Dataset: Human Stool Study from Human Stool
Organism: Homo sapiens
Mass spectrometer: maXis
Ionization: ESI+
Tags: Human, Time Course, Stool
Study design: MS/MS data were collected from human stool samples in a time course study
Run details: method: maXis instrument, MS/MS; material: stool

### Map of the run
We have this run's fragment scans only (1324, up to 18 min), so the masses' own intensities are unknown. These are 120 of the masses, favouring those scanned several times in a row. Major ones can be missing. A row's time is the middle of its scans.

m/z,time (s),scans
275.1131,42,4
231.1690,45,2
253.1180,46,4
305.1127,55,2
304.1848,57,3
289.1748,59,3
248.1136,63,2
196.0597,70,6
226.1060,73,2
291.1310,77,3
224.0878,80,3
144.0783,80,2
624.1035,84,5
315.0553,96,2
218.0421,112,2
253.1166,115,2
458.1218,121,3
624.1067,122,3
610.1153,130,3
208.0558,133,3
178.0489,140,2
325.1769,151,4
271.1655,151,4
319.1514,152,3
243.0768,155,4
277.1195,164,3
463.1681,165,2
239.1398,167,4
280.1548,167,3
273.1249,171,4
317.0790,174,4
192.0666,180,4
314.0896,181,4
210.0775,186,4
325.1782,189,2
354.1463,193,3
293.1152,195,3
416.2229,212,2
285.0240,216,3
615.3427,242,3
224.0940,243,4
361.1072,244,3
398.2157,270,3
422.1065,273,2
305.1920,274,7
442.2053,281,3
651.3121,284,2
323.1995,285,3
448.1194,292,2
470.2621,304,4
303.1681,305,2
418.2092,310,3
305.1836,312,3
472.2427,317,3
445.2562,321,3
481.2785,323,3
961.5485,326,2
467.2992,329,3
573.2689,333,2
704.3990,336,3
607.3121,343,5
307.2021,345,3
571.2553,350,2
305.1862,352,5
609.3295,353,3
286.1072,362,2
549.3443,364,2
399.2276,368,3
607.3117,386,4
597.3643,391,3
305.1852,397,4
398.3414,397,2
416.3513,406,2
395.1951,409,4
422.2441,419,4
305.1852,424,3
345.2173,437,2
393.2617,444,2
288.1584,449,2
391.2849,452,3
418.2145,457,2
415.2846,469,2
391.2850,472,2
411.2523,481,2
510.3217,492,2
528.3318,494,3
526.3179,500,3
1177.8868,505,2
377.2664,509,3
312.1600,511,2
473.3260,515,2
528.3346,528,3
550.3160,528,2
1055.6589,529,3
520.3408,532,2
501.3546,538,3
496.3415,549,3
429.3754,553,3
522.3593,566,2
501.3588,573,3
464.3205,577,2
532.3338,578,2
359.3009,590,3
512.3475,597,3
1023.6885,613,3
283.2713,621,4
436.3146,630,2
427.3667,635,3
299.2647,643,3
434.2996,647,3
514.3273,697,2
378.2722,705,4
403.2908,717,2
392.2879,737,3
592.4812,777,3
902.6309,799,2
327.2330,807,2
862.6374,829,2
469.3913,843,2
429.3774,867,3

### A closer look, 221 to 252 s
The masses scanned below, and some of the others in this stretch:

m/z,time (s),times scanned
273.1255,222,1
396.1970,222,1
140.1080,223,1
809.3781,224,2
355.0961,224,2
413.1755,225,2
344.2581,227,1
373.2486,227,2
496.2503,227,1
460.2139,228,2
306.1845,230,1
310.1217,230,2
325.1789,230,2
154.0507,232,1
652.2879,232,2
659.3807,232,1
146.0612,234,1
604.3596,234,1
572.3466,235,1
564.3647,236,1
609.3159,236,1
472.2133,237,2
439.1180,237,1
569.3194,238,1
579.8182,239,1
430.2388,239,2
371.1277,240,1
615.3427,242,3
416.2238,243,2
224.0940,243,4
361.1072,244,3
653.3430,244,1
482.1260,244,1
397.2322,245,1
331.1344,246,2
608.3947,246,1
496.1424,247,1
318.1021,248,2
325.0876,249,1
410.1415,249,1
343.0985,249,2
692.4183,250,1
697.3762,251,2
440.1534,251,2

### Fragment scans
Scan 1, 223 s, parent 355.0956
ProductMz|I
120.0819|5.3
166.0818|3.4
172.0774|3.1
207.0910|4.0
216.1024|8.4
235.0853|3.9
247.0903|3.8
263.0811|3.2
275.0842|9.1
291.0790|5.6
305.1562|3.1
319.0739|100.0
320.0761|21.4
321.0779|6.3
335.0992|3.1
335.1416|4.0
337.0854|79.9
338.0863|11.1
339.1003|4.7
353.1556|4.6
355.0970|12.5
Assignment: Tentative composition C18H15N2O6+. This scan alone may not settle the call.

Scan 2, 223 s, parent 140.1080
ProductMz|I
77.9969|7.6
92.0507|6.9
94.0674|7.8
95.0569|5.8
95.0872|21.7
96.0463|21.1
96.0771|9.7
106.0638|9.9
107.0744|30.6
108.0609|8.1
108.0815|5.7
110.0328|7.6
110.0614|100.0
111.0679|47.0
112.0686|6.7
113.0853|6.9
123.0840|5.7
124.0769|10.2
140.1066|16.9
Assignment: Mass differences fit CH3NO to 95.0872. Fragments with one fitting formula: 108.0815 C7H10N+.

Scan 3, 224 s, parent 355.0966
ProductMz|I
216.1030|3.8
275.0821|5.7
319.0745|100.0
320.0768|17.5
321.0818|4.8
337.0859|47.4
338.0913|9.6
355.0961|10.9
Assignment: Mass differences fit H2O to 337.0859, 2 H2O to 319.0745.

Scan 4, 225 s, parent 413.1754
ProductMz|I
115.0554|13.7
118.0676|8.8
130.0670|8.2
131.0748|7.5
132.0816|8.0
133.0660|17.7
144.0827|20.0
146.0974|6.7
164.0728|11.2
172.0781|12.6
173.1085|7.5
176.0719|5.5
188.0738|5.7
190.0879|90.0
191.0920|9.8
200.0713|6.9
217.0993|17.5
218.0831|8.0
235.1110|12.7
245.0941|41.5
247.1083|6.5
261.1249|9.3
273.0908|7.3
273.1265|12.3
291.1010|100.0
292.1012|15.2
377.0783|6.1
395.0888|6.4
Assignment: Likely formula C22H24N2O6 ([M+H]+, ion C22H25N2O6+). Likely class: Carboxylic acids and derivatives.
Annotated peaks:
- m/z 291.1010 C19H15O3+
- m/z 273.1265 C20H17O+
- m/z 273.0908 C19H13O2+
- m/z 247.1083 C13H15N2O3+
- m/z 245.0941 C18H13O+
- m/z 235.1110 C17H15O+
- m/z 217.0993 C17H13+
- m/z 200.0713 C12H10NO2+
- m/z 173.1085 C11H13N2+
- m/z 146.0974 C10H12N+
- m/z 133.0660 C9H9O+
- m/z 132.0816 C9H10N+
- m/z 115.0554 C9H7+
Structure candidates for C22H24N2O6 [M+H]+, most likely first:
- O=C(O)CN1C(=O)C(NC(CC(O)c2ccccc2)C(=O)O)CCc2ccccc21 (in silico) (0.21)
- other (0.79)

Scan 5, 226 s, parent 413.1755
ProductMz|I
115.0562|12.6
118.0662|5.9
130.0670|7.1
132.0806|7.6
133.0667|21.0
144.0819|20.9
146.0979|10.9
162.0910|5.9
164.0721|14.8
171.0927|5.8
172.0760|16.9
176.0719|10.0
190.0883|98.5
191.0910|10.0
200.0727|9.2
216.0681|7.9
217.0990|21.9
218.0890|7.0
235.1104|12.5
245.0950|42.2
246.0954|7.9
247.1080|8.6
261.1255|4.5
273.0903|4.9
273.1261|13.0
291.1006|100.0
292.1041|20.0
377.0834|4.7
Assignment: Likely formula C22H24N2O6 ([M+H]+, ion C22H25N2O6+). Likely class: Carboxylic acids and derivatives.
Annotated peaks:
- m/z 291.1006 C19H15O3+
- m/z 273.1261 C20H17O+
- m/z 273.0903 C19H13O2+
- m/z 261.1255 C19H17O+
- m/z 247.1080 C13H15N2O3+
- m/z 245.0950 C18H13O+
- m/z 235.1104 C17H15O+
- m/z 217.0990 C17H13+
- m/z 172.0760 C11H10NO+
- m/z 171.0927 C11H11N2+
- m/z 162.0910 C10H12NO+
- m/z 144.0819 C10H10N+
- m/z 132.0806 C9H10N+
- m/z 118.0662 C8H8N+
Structure candidates for C22H24N2O6 [M+H]+, most likely first:
- O=C(O)CN1C(=O)C(NC(CC(O)c2ccccc2)C(=O)O)CCc2ccccc21 (in silico) (0.21)
- other (0.79)

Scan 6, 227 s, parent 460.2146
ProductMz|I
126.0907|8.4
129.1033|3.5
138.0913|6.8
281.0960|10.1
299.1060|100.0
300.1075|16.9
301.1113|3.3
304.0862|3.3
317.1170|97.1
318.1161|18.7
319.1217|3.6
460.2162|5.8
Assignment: Formula candidates: C20H34N3O7S+, score 0.20.

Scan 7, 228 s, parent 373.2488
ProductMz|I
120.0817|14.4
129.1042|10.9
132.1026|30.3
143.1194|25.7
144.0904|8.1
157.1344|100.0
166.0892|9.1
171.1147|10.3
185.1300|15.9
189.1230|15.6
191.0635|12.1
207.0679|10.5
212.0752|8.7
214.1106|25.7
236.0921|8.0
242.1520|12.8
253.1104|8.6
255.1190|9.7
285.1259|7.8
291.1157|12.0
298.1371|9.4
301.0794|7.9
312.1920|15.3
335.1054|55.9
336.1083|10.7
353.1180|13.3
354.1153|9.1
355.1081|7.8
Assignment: Fragments with one fitting formula: 157.1344 C8H17N2O+, 132.1026 C6H14NO2+.

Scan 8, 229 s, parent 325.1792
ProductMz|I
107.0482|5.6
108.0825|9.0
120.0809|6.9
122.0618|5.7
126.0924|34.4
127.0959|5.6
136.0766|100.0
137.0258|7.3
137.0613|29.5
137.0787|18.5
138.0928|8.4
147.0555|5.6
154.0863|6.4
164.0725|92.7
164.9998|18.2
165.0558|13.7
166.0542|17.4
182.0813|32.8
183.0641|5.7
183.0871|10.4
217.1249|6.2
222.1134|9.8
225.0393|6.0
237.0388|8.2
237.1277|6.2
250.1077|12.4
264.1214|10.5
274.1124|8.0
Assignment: Fragments with one fitting formula: 126.0924 C7H12NO+, 120.0809 C8H10N+.

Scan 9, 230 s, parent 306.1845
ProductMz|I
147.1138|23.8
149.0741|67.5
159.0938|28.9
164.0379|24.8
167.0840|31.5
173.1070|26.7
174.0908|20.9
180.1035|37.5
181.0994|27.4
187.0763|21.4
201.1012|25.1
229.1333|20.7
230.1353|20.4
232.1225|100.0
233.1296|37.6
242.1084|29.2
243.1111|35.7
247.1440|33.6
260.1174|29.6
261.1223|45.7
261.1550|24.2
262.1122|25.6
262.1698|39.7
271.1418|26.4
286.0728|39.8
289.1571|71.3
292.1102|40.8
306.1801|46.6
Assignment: Mass differences fit NH3 to 289.1571. Formula candidates: C13H28N3O3S+, score 0.18.

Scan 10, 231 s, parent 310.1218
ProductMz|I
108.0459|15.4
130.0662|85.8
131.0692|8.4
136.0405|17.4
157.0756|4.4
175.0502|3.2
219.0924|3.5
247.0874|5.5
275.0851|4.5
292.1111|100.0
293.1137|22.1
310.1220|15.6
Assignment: Tentative composition C17H16N3O3+. This scan alone may not settle the call.

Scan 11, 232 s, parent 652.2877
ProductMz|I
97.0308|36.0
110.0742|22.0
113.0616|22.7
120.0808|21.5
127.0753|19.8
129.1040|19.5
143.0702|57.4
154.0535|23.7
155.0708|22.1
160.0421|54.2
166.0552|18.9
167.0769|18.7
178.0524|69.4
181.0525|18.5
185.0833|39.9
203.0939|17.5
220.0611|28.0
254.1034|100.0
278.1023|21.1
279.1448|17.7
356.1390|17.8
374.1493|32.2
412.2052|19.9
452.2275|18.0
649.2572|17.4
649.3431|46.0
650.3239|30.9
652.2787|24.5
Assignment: Fragments with one fitting formula: 120.0808 C8H10N+. Commonly read as 120.0808 (phenylalanine immonium), though other structures fit.

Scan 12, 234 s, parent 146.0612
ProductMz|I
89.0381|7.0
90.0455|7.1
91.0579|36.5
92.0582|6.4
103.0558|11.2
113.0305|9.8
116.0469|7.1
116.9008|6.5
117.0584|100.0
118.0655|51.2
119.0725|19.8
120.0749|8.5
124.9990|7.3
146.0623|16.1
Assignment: Composition C9H8NO+; not identified further. Likely class: Indoles and derivatives.
Annotated peaks:
- m/z 118.0655 C8H8N+ loss of CO
- m/z 89.0381 C7H5+ loss of C2H3NO

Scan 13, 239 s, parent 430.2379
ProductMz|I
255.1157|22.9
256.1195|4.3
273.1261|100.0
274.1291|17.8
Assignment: Likely formula C23H31N3O5 ([M+H]+, ion C23H32N3O5+).
Annotated peaks:
- m/z 273.1261 C20H17O+
- m/z 255.1157 C20H15+

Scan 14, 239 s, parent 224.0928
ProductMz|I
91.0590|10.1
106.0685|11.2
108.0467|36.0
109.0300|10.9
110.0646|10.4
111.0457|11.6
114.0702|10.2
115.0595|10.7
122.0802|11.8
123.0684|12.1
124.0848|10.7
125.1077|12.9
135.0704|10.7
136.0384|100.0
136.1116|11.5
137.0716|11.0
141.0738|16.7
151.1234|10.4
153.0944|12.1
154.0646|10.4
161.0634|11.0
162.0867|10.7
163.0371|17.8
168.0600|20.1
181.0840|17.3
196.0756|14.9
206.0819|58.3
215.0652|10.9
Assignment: Likely formula C11H13NO4 ([M+H]+, ion C11H14NO4+). Some main peaks are unassigned, so the spectrum may be mixed.

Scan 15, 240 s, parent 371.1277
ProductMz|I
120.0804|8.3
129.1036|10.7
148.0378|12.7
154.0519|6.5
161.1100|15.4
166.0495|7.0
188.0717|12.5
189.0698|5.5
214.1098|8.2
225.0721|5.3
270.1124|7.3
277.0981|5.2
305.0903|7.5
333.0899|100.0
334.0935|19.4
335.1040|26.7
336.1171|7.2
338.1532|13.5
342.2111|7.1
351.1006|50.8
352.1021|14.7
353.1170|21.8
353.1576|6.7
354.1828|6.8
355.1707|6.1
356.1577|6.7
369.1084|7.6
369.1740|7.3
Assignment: Tentative composition C19H19N2O6+. This scan alone may not settle the call.

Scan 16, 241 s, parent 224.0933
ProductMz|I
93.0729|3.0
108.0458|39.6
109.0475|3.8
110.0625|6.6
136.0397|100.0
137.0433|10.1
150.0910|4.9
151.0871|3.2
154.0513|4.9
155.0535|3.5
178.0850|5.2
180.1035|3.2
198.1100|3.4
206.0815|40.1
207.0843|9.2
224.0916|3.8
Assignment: Likely formula C11H13NO4 ([M+H]+, ion C11H14NO4+). This scan alone may not settle the call.
Annotated peaks:
- m/z 224.0916 C11H14NO4+ precursor
- m/z 206.0815 C11H12NO3+ loss of H2O
- m/z 178.0850 C10H12NO2+ loss of CH2O2
- m/z 150.0910 C9H12NO+ loss of C2H2O3
- m/z 136.0397 C7H6NO2+ loss of C4H8O2

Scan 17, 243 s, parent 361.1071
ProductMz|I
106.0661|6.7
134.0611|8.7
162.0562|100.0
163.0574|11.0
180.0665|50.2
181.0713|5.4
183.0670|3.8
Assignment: No confident match or formula.

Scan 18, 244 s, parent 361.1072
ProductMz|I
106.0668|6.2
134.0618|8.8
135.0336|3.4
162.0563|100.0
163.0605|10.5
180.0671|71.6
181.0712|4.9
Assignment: Unassigned.

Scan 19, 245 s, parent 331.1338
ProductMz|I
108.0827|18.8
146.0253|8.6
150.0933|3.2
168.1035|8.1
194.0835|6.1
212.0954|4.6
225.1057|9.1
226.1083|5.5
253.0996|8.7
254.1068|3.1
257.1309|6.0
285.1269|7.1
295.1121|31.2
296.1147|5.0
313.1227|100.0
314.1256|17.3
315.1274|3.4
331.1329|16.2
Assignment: Mass differences fit H2O to 313.1227, 2 H2O to 295.1121.

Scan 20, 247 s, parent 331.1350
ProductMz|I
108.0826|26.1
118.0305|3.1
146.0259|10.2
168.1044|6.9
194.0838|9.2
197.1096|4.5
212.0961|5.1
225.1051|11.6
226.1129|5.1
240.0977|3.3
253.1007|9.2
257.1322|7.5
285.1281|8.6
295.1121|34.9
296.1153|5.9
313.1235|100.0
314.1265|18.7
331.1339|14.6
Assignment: Mass differences fit H2O to 313.1235, 2 H2O to 295.1121.

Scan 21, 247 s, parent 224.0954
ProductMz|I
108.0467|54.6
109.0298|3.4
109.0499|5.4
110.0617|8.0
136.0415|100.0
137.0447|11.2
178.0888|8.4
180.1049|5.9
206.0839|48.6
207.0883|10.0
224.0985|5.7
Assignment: Mass differences fit H2O to 206.0839. Formula candidates: C8H18NO4S+, score 0.72. The first would be C8H17NO4S as [M+H]+. Under C8H18NO4S+: peaks explained: 206.0839 C8H16NO3S+, 180.1049 C7H18NO2S+, 178.0888 C7H16NO2S+, 136.0415 C4H10NO2S+, 108.0467 C3H10NOS+.

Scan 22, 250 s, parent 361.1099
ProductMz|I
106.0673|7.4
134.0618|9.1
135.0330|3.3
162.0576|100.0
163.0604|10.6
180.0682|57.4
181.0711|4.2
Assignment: Formula candidates: C11H25N2O7S2+, score 0.09.

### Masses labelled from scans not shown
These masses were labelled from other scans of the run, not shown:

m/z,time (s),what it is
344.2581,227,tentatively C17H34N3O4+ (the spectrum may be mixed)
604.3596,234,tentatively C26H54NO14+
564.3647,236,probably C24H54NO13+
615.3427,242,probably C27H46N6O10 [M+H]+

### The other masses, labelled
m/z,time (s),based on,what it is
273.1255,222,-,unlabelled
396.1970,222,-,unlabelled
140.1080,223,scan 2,unlabelled
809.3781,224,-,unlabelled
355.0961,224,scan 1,tentatively C18H15N2O6+
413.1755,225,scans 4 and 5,probably C22H24N2O6 [M+H]+
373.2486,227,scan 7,unlabelled
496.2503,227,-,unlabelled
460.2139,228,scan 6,unlabelled
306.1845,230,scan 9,unlabelled
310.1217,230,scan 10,tentatively C17H16N3O3+
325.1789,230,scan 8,unlabelled
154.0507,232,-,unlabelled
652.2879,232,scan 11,unlabelled
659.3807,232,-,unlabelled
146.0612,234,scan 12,C9H8NO+
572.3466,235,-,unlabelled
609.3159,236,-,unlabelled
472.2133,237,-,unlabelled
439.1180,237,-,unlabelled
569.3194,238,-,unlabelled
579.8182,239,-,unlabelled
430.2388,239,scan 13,probably C23H31N3O5 [M+H]+
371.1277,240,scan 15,tentatively C19H19N2O6+
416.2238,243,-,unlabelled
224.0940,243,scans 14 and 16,probably C11H13NO4 [M+H]+ (the spectrum may be mixed)
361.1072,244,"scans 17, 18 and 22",unlabelled
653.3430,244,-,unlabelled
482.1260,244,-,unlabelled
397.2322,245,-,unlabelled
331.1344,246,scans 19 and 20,unlabelled
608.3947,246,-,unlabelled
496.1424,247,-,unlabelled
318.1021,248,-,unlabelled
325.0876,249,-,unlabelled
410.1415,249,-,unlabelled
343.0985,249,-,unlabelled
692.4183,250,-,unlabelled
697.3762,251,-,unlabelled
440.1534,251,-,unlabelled